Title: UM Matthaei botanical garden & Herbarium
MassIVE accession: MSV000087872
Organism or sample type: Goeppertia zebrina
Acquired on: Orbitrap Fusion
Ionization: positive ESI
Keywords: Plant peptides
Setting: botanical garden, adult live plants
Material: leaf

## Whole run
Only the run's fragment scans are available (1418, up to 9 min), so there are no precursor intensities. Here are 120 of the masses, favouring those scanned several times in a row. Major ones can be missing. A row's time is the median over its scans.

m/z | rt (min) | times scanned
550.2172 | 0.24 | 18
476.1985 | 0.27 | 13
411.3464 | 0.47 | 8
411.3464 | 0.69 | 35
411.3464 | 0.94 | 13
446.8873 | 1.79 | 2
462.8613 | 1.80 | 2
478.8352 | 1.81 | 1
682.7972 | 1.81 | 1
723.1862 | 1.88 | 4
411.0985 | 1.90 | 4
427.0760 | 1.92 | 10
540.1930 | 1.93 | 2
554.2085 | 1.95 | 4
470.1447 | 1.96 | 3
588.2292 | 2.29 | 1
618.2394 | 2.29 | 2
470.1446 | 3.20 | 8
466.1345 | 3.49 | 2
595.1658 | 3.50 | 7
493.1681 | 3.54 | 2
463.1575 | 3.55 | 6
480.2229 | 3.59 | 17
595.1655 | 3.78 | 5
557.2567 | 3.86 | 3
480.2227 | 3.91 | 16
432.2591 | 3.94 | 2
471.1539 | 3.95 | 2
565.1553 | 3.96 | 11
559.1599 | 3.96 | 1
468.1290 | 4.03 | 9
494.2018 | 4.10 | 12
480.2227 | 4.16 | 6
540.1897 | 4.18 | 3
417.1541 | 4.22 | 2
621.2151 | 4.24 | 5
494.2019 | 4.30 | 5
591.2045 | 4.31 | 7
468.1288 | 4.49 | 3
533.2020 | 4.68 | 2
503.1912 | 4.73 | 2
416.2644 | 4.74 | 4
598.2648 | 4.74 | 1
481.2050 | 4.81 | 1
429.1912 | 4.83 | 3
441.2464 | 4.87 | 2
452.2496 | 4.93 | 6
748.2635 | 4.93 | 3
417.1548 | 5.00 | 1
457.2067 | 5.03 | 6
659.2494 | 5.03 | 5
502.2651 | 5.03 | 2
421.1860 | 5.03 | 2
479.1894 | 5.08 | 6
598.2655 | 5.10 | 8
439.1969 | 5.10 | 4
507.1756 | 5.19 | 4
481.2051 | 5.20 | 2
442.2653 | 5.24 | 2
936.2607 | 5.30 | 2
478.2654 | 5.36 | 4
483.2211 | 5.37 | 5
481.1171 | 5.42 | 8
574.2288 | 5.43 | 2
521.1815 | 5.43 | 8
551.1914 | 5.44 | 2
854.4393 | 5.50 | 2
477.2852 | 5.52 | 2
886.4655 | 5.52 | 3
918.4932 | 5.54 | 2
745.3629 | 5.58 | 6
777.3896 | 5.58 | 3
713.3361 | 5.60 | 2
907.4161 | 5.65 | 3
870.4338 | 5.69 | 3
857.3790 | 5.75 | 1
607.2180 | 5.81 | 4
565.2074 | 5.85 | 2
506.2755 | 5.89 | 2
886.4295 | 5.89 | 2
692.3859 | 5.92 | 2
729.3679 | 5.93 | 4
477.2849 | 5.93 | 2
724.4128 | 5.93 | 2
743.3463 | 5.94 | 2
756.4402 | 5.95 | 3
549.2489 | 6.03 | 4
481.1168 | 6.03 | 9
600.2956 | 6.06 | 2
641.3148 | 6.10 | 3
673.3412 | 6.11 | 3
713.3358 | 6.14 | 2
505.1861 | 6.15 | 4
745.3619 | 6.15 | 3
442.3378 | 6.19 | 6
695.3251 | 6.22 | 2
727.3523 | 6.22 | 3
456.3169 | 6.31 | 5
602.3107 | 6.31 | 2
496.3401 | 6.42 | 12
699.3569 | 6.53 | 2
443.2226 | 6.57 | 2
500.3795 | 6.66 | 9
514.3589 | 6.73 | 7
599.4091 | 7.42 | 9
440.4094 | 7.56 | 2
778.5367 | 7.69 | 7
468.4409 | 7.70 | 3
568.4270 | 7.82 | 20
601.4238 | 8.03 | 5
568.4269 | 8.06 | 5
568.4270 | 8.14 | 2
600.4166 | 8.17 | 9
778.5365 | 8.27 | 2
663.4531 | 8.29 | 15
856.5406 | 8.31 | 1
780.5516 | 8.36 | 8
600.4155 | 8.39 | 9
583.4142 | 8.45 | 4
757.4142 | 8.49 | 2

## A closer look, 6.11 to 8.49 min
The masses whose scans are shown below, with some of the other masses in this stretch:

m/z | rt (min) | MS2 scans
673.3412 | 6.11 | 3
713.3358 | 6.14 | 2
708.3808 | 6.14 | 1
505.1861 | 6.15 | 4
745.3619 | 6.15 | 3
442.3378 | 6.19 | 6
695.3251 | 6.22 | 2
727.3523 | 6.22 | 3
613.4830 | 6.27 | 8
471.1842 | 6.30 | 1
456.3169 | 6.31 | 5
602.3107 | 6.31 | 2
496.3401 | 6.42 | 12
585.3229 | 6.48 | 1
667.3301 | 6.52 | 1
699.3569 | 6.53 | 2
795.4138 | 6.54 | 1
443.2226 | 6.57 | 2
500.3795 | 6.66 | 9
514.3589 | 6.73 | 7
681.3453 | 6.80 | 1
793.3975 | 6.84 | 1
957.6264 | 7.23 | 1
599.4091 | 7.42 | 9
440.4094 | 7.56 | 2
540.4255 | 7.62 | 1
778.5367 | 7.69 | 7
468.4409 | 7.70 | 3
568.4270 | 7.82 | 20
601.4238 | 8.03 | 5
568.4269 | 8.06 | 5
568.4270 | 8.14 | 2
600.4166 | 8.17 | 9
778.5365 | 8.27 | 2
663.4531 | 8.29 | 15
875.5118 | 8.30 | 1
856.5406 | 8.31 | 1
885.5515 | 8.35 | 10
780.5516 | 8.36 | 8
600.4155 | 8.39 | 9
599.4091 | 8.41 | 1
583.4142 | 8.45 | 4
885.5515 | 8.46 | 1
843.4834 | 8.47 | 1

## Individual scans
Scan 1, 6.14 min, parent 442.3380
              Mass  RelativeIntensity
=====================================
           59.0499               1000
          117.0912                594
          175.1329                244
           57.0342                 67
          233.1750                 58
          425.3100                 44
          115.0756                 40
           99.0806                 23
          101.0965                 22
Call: Likely PPG (7), CC(O)COC(C)COC(C)COC(C)COC(C)COC(C)COC(C)CO (C21H44O8, [M+NH4]+).
Candidates for C21H44O8 [M+NH4]+, with the chance of each: PPG (7), CC(O)COC(C)COC(C)COC(C)COC(C)COC(C)COC(C)CO 0.86; CC(O)COCC(C)OCC(C)OCC(C)OCC(C)OCC(C)OCC(C)O 0.03; not listed 0.11
Peaks: 57.0342 = C3H5O+; 59.0499 = C3H7O+; 115.0756 = C6H11O2+; 117.0912 = C6H13O2+; 175.1329 = C9H19O3+; 233.1750 = C12H25O4+; 425.3100 = C21H45O8+ (NH3 lost)

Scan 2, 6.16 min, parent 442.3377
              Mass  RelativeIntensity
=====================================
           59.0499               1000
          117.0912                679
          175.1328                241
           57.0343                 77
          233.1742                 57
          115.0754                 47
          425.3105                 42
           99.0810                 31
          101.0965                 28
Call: Likely PPG (7), CC(O)COC(C)COC(C)COC(C)COC(C)COC(C)COC(C)CO (C21H44O8, [M+NH4]+).
Candidates for C21H44O8 [M+NH4]+, with the chance of each: PPG (7), CC(O)COC(C)COC(C)COC(C)COC(C)COC(C)COC(C)CO 0.86; CC(O)COCC(C)OCC(C)OCC(C)OCC(C)OCC(C)OCC(C)O 0.03; not listed 0.11
Peaks: 57.0343 = C3H5O+; 59.0499 = C3H7O+; 115.0754 = C6H11O2+; 117.0912 = C6H13O2+; 175.1328 = C9H19O3+; 233.1742 = C12H25O4+; 425.3105 = C21H45O8+ (NH3 lost)

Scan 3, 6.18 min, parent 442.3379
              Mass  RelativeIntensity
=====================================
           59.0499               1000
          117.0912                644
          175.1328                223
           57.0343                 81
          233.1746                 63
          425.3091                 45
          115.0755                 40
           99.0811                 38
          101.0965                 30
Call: Likely PPG (7), CC(O)COC(C)COC(C)COC(C)COC(C)COC(C)COC(C)CO (C21H44O8, [M+NH4]+).
Candidates for C21H44O8 [M+NH4]+, with the chance of each: PPG (7), CC(O)COC(C)COC(C)COC(C)COC(C)COC(C)COC(C)CO 0.86; CC(O)COCC(C)OCC(C)OCC(C)OCC(C)OCC(C)OCC(C)O 0.03; not listed 0.11
Peaks: 57.0343 = C3H5O+; 59.0499 = C3H7O+; 117.0912 = C6H13O2+; 175.1328 = C9H19O3+; 233.1746 = C12H25O4+; 425.3091 = C21H45O8+ (NH3 lost)

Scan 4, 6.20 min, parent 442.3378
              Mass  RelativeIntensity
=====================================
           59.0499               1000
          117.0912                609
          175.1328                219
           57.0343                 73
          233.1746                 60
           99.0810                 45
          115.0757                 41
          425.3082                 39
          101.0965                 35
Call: Likely PPG (7), CC(O)COC(C)COC(C)COC(C)COC(C)COC(C)COC(C)CO (C21H44O8, [M+NH4]+).
Candidates for C21H44O8 [M+NH4]+, with the chance of each: PPG (7), CC(O)COC(C)COC(C)COC(C)COC(C)COC(C)COC(C)CO 0.86; CC(O)COCC(C)OCC(C)OCC(C)OCC(C)OCC(C)OCC(C)O 0.03; not listed 0.11
Peaks: 57.0343 = C3H5O+; 59.0499 = C3H7O+; 99.0810 = C6H11O+; 115.0757 = C6H11O2+; 117.0912 = C6H13O2+; 175.1328 = C9H19O3+; 233.1746 = C12H25O4+

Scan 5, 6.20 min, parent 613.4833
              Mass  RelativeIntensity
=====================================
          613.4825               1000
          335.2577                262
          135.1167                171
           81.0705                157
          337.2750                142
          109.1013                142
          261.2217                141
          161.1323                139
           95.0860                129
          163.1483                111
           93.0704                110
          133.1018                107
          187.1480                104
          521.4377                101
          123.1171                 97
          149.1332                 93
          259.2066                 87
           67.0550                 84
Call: Ion formula probably C39H65O5+.
Peaks: 67.0550 = C5H7+; 81.0705 = C6H9+; 93.0704 = C7H9+; 95.0860 = C7H11+; 109.1013 = C8H13+; 123.1171 = C9H15+; 133.1018 = C10H13+; 135.1167 = C10H15+; 149.1332 = C11H17+; 161.1323 = C12H17+; 163.1483 = C12H19+; 187.1480 = C14H19+; 259.2066 = C18H27O+; 261.2217 = C18H29O+; 335.2577 = C21H35O3+; 337.2750 = C21H37O3+; 521.4377 = C36H57O2+ (C3H8O3 lost); 613.4825 = C39H65O5+ precursor

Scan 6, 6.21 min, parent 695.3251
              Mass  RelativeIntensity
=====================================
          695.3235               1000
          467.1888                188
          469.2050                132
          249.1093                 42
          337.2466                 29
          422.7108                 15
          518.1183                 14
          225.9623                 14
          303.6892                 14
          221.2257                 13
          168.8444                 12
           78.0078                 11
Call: Ion formula probably C33H52NaO14+.
Peaks: 221.2257 = C16H29+; 249.1093 = C12H18NaO4+; 467.1888 = C21H32NaO10+; 695.3235 = C33H52NaO14+ precursor

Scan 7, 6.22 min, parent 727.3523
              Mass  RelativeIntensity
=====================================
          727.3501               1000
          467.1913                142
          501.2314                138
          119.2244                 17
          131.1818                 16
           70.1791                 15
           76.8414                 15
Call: Ion formula probably C36H55O15+. This ion alone may not settle the call.
Peaks: 467.1913 = C23H31O10+; 501.2314 = C24H37O11+; 727.3501 = C36H55O15+ precursor

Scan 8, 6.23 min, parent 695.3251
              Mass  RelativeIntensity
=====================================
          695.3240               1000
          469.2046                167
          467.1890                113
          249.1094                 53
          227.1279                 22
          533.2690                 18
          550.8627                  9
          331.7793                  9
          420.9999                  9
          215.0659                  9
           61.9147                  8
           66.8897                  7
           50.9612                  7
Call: Ion formula probably C33H52NaO14+.
Peaks: 227.1279 = C12H19O4+; 249.1094 = C12H18NaO4+; 467.1890 = C21H32NaO10+; 469.2046 = C21H34NaO10+; 695.3240 = C33H52NaO14+ precursor

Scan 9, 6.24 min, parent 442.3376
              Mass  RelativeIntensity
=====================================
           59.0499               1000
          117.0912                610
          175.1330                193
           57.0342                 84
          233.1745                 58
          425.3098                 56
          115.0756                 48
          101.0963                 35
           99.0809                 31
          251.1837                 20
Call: Likely PPG (7), CC(O)COC(C)COC(C)COC(C)COC(C)COC(C)COC(C)CO (C21H44O8, [M+NH4]+).
Candidates for C21H44O8 [M+NH4]+, with the chance of each: PPG (7), CC(O)COC(C)COC(C)COC(C)COC(C)COC(C)COC(C)CO 0.86; CC(O)COCC(C)OCC(C)OCC(C)OCC(C)OCC(C)OCC(C)O 0.03; not listed 0.11
Peaks: 57.0342 = C3H5O+; 59.0499 = C3H7O+; 115.0756 = C6H11O2+; 117.0912 = C6H13O2+; 175.1330 = C9H19O3+; 233.1745 = C12H25O4+; 425.3098 = C21H45O8+ (NH3 lost)

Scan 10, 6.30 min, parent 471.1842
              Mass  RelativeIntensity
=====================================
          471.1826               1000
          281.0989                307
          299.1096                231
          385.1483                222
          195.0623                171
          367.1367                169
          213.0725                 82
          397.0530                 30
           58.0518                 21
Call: Likely CC(O)CC(=O)OC(C)CC(=O)OC(C)CC(=O)OC(C)CC(=O)OC(C)CC(=O)O (C20H32O11, [M+Na]+).
Candidates for C20H32O11 [M+Na]+, with the chance of each: CC(O)CC(=O)OC(C)CC(=O)OC(C)CC(=O)OC(C)CC(=O)OC(C)CC(=O)O 0.78; not listed 0.22
Peaks: 195.0623 = C8H12NaO4+; 213.0725 = C8H14NaO5+; 281.0989 = C12H18NaO6+ (C8H14O5 lost); 299.1096 = C12H20NaO7+ (C8H12O4 lost); 367.1367 = C16H24NaO8+ (C4H8O3 lost); 471.1826 = C20H32NaO11+ precursor

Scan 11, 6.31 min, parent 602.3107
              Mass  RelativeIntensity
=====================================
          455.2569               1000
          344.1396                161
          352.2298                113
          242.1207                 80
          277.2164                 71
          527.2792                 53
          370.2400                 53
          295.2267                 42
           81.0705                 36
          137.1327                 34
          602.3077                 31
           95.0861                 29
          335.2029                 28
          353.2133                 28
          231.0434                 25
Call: Ion formula probably C28H48N3O9S+. Class: Carboxylic acids and derivatives. This ion alone may not settle the call.
Peaks: 242.1207 = C12H20NO2S+; 277.2164 = C18H29O2+; 295.2267 = C18H31O3+; 344.1396 = C15H24N2O5S+•; 352.2298 = C20H34NO2S+; 527.2792 = C26H43N2O7S+ (C2H5NO2 lost); 602.3077 = C28H48N3O9S+ precursor

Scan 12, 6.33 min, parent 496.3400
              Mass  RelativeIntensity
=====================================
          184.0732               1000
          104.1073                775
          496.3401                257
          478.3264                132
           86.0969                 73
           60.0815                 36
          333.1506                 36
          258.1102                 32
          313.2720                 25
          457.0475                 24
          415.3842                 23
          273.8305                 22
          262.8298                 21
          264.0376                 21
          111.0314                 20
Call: LPC 16:0, C24H50NO7P, [M+H]+; lysophosphatidylcholine by its class-specific fragments. Branching and the place of the chain on the backbone are not determined.
Peaks: 86.0969 = C5H12N+; 104.1073 = C5H14NO+; 184.0732 = C5H15NO4P+; 496.3401 = C24H51NO7P+ precursor

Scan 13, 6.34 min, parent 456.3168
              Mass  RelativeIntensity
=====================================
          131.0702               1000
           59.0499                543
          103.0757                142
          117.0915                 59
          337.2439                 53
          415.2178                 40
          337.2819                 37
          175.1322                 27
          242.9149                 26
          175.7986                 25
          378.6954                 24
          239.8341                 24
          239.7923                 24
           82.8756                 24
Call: Likely formula C21H42O9 ([M+NH4]+, ion C21H46NO9+).
Candidates for C21H42O9 [M+NH4]+, with the chance of each: CC(O)COC(C)COC(C)COC(C)COC(C)COC(C)COC(C)C(=O)O (in silico) 0.15; CC(O)COC(C)COC(C)COC(C)COC(C)COC(C)COCCC(=O)O 0.05; not listed 0.80
Peaks: 59.0499 = C3H7O+; 103.0757 = C5H11O2+; 117.0915 = C6H13O2+; 131.0702 = C6H11O3+

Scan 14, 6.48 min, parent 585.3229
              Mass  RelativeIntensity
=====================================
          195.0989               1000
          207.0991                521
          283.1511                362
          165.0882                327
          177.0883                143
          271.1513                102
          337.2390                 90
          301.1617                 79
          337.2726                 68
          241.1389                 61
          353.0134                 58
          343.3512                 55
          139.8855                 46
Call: Ion formula probably C28H50NaO11+. This ion alone may not settle the call.
Peaks: 165.0882 = C8H14NaO2+; 177.0883 = C9H14NaO2+; 195.0989 = C9H16NaO3+; 207.0991 = C10H16NaO3+; 271.1513 = C12H24NaO5+; 283.1511 = C13H24NaO5+; 301.1617 = C13H26NaO6+; 337.2390 = C20H33O4+

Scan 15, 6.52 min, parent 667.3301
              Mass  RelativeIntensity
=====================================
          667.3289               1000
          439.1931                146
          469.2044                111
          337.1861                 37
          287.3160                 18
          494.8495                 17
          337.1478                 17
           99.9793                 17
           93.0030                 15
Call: Composition C32H52NaO13+; not identified further. This scan alone may not settle the call.
Peaks: 99.9793 = C3O4+•; 337.1478 = C12H26NaO9+; 337.1861 = C15H29O8+; 439.1931 = C20H32NaO9+; 469.2044 = C21H34NaO10+ (C11H18O3 lost); 667.3289 = C32H52NaO13+ precursor

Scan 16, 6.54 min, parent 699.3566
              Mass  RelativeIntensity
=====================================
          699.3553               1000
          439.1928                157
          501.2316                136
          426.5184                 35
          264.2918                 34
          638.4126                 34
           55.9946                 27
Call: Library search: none. Formula candidates: C33H56NaO14+, score 0.14.

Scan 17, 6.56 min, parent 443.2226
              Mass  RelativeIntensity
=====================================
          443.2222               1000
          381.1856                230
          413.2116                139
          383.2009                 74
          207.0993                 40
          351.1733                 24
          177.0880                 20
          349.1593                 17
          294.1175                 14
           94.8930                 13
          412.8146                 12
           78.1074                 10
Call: Ion formula probably C16H32N6NaO7+.
Peaks: 294.1175 = C10H17N5NaO4+ (C6H15NO3 lost); 381.1856 = C14H26N6NaO5+ (C2H6O2 lost); 383.2009 = C14H28N6NaO5+ (C2H4O2 lost); 413.2116 = C15H30N6NaO6+ (CH2O lost); 443.2222 = C16H32N6NaO7+ precursor

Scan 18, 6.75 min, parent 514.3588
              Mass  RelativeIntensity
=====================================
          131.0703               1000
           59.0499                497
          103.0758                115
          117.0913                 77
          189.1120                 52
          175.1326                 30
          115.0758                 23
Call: Likely formula C24H48O10 ([M+NH4]+, ion C24H52NO10+).
Candidates for C24H48O10 [M+NH4]+, with the chance of each: CC(O)COC(C)COC(C)COC(C)COC(C)COC(C)COC(C)COC(C)C(=O)O (in silico) 0.16; CC(O)COC(C)COC(C)COC(C)C(=O)OC(C)COC(C)COC(C)COC(C)CO 0.08; CC(O)COC(C)COC(C)COC(C)COC(C)COC(C)COC(C)COCCC(=O)O 0.04; not listed 0.72
Peaks: 59.0499 = C3H7O+; 103.0758 = C5H11O2+; 117.0913 = C6H13O2+; 131.0703 = C6H11O3+; 189.1120 = C9H17O4+

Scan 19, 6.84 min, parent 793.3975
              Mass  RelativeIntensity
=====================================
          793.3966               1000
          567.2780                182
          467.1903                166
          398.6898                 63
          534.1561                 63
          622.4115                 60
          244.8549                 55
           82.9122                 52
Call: Ion formula probably C41H61O15+. This ion alone may not settle the call.
Peaks: 467.1903 = C23H31O10+; 534.1561 = C22H30O15+•; 567.2780 = C29H43O11+; 793.3966 = C41H61O15+ precursor

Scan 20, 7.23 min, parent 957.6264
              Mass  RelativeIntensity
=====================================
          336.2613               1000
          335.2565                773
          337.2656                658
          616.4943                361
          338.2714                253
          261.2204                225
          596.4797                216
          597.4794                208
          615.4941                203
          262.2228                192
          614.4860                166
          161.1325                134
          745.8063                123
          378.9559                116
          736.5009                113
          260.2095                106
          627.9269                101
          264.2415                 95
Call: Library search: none. No formula scored well. Fragments with one fitting formula: 161.1325 C12H17+.

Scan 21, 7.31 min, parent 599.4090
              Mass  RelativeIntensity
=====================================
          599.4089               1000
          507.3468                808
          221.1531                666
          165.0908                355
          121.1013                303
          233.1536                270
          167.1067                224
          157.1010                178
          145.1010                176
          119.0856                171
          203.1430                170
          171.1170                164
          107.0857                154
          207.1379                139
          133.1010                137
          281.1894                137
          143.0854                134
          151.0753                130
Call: Composition C40H55O4+; not identified further.
Peaks: 107.0857 = C8H11+; 119.0856 = C9H11+; 121.1013 = C9H13+; 133.1010 = C10H13+; 143.0854 = C11H11+; 145.1010 = C11H13+; 151.0753 = C9H11O2+; 157.1010 = C12H13+; 165.0908 = C10H13O2+; 167.1067 = C10H15O2+; 171.1170 = C13H15+; 203.1430 = C14H19O+; 207.1379 = C13H19O2+; 221.1531 = C14H21O2+; 233.1536 = C15H21O2+; 281.1894 = C20H25O+; 507.3468 = C33H47O4+ (C7H8 lost); 599.4089 = C40H55O4+ precursor

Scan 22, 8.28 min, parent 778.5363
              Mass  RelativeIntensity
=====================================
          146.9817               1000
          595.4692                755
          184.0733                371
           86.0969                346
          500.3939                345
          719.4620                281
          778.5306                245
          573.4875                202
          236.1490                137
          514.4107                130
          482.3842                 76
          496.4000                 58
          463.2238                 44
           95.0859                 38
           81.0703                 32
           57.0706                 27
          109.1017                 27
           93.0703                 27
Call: Likely formula C42H78NO8P ([M+Na]+, ion C42H78NNaO8P+). Class: Glycerophospholipids.
Peaks: 86.0969 = C5H12N+; 146.9817 = C2H5NaO4P+; 236.1490 = C10H22NO5+; 463.2238 = C23H37NaO6P+; 719.4620 = C39H69NaO8P+ (C3H9N lost); 778.5306 = C42H78NNaO8P+ precursor

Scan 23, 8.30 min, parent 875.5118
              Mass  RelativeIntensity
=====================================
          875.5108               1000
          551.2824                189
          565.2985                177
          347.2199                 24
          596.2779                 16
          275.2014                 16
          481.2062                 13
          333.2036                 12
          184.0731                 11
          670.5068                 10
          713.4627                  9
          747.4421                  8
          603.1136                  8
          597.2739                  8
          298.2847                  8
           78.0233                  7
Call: Ion formula probably C46H76NaO14+.
Peaks: 275.2014 = C18H27O2+; 333.2036 = C18H30NaO4+; 347.2199 = C19H32NaO4+; 551.2824 = C27H44NaO10+; 875.5108 = C46H76NaO14+ precursor

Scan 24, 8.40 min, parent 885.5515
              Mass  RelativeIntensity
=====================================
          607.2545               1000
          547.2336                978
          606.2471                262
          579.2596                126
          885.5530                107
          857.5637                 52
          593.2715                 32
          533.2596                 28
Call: [M+H]+ of C55H72N4O6; a weak lead is Pheophytin-b, C=Cc1c(C)c2cc3nc(c4c5[nH]c(cc6nc(cc1[nH]2)C(C=O)=C6CC)c(C)c5C(=O)C4C(=O)OC)C(CCC(=O)OCC=C(C)CCCC(C)CCCC(C)CCCC(C)C)C3C or something close to it.
Peaks: 547.2336 = C33H31N4O4+; 579.2596 = C34H35N4O5+; 606.2471 = C35H34N4O6+•; 607.2545 = C35H35N4O6+; 885.5530 = C55H73N4O6+ precursor

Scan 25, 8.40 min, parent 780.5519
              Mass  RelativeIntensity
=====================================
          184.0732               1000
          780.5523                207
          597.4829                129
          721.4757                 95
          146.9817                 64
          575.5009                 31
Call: Ion formula probably C42H80NNaO8P+.
Peaks: 146.9817 = C2H5NaO4P+; 721.4757 = C39H71NaO8P+ (C3H9N lost); 780.5523 = C42H80NNaO8P+ precursor

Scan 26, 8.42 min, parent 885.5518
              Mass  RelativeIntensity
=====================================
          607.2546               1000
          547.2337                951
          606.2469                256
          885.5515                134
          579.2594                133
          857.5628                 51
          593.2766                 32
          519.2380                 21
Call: [M+H]+ of C55H72N4O6; a weak lead is Pheophytin-b, C=Cc1c(C)c2cc3nc(c4c5[nH]c(cc6nc(cc1[nH]2)C(C=O)=C6CC)c(C)c5C(=O)C4C(=O)OC)C(CCC(=O)OCC=C(C)CCCC(C)CCCC(C)CCCC(C)C)C3C or something close to it.
Peaks: 547.2337 = C33H31N4O4+; 579.2594 = C34H35N4O5+; 606.2469 = C35H34N4O6+•; 607.2546 = C35H35N4O6+; 857.5628 = C54H73N4O5+ (CO lost); 885.5515 = C55H73N4O6+ precursor

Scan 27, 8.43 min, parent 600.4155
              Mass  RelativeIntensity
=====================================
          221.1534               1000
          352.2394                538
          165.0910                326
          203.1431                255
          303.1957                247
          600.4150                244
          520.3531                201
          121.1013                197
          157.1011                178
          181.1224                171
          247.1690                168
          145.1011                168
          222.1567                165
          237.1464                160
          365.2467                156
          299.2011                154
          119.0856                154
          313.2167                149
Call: Ion formula probably C40H55O4+. What was isolated is the M+1 isotope of that ion.

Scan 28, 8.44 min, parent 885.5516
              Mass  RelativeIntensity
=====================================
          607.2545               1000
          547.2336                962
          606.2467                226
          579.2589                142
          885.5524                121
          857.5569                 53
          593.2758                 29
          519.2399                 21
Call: [M+H]+ of C55H72N4O6; a weak lead is Pheophytin-b, C=Cc1c(C)c2cc3nc(c4c5[nH]c(cc6nc(cc1[nH]2)C(C=O)=C6CC)c(C)c5C(=O)C4C(=O)OC)C(CCC(=O)OCC=C(C)CCCC(C)CCCC(C)CCCC(C)C)C3C or something close to it.
Peaks: 547.2336 = C33H31N4O4+; 579.2589 = C34H35N4O5+; 606.2467 = C35H34N4O6+•; 607.2545 = C35H35N4O6+; 857.5569 = C54H73N4O5+ (CO lost); 885.5524 = C55H73N4O6+ precursor

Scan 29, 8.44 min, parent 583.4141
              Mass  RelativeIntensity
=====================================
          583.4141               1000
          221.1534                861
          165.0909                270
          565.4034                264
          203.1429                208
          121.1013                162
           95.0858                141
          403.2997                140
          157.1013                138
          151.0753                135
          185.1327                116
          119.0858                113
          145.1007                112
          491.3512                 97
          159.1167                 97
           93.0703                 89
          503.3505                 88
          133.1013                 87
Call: Likely formula C40H54O3 ([M+H]+, ion C40H55O3+).
Peaks: 93.0703 = C7H9+; 95.0858 = C7H11+; 119.0858 = C9H11+; 121.1013 = C9H13+; 133.1013 = C10H13+; 145.1007 = C11H13+; 151.0753 = C9H11O2+; 157.1013 = C12H13+; 159.1167 = C12H15+; 165.0909 = C10H13O2+; 185.1327 = C14H17+; 203.1429 = C14H19O+; 221.1534 = C14H21O2+; 403.2997 = C29H39O+ (C11H16O2 lost); 491.3512 = C33H47O3+ (C7H8 lost); 503.3505 = C34H47O3+ (C6H8 lost); 565.4034 = C40H53O2+ (H2O lost); 583.4141 = C40H55O3+ precursor

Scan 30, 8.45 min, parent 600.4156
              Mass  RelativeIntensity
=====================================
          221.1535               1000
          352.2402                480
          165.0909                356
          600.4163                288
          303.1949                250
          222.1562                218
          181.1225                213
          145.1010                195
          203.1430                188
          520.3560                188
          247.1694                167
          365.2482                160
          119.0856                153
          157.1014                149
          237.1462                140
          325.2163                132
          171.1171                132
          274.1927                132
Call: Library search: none. No formula scored well. Fragments with one fitting formula: 171.1171 C13H15+, 157.1014 C12H13+, 145.1010 C11H13+, 119.0856 C9H11+.

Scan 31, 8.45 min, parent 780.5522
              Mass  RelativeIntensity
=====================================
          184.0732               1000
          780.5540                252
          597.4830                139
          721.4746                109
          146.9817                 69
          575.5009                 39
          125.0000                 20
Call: Ion formula probably C42H80NNaO8P+.
Peaks: 146.9817 = C2H5NaO4P+; 780.5540 = C42H80NNaO8P+ precursor

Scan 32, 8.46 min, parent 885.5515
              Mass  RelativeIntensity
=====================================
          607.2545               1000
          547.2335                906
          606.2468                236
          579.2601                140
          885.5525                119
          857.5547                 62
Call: [M+H]+ of C55H72N4O6; a weak lead is Pheophytin-b, C=Cc1c(C)c2cc3nc(c4c5[nH]c(cc6nc(cc1[nH]2)C(C=O)=C6CC)c(C)c5C(=O)C4C(=O)OC)C(CCC(=O)OCC=C(C)CCCC(C)CCCC(C)CCCC(C)C)C3C or something close to it. Class: Tetrapyrroles and derivatives.
Peaks: 547.2335 = C33H31N4O4+; 579.2601 = C34H35N4O5+; 606.2468 = C35H34N4O6+•; 607.2545 = C35H35N4O6+; 857.5547 = C54H73N4O5+ (CO lost); 885.5525 = C55H73N4O6+ precursor

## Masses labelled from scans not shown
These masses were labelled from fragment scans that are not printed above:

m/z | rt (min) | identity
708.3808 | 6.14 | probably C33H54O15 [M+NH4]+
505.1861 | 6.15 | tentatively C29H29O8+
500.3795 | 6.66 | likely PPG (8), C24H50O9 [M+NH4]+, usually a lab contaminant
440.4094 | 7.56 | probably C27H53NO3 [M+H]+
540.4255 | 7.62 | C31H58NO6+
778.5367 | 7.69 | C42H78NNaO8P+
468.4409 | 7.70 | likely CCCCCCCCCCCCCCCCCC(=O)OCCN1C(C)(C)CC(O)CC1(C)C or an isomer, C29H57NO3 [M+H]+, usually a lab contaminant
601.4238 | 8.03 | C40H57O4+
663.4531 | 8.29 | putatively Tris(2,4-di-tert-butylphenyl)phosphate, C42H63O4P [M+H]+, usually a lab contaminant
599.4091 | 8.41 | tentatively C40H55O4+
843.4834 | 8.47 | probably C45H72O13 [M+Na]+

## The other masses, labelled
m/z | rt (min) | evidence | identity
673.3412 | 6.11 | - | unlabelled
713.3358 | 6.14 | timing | probably [M+Na]+ of the molecule that gives 708.3808 (C33H54O15)
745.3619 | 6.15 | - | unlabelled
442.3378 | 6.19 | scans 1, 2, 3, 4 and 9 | likely PPG (7), C21H44O8 [M+NH4]+, usually a lab contaminant
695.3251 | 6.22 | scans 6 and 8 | tentatively C33H52NaO14+
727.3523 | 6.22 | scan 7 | tentatively C36H55O15+
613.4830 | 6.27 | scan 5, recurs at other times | tentatively C39H65O5+ (perhaps background, or a peak's tail)
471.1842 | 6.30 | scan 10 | likely CC(O)CC(=O)OC(C)CC(=O)OC(C)CC(=O)OC(C)CC(=O)OC(C)CC(=O)O, C20H32O11 [M+Na]+
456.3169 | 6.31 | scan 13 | probably C21H42O9 [M+NH4]+
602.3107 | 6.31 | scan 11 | tentatively C28H48N3O9S+
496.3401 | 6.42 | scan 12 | LPC 16:0, C24H50NO7P [M+H]+
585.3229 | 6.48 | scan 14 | tentatively C28H50NaO11+
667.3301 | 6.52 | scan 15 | probably C32H52NaO13+
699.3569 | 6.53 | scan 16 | unlabelled
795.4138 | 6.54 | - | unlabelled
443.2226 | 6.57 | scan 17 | tentatively C16H32N6NaO7+
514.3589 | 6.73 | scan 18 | probably C24H48O10 [M+NH4]+
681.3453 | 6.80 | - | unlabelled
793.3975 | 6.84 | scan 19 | tentatively C41H61O15+
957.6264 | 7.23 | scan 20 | unlabelled
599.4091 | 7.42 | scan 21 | C40H55O4+
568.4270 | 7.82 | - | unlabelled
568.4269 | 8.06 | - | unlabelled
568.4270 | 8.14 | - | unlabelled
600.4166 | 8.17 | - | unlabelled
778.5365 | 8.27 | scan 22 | probably C42H78NO8P [M+Na]+
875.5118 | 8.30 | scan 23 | tentatively C46H76NaO14+
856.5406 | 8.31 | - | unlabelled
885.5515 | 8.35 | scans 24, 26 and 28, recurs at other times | tentatively Pheophytin-b or an isomer, C55H72N4O6 [M+H]+ (perhaps background, or a peak's tail)
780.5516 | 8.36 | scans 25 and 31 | tentatively C42H80NNaO8P+
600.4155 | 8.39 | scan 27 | perhaps an isotope peak of C40H55O4+
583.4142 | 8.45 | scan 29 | probably C40H54O3 [M+H]+
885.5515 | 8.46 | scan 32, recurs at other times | tentatively Pheophytin-b or an isomer, C55H72N4O6 [M+H]+ (perhaps background, or a peak's tail)

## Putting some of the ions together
- At 6.14 min, 2 masses probably come from one molecule, C33H54O15: 708.3808 [M+NH4]+ and 713.3358 [M+Na]+.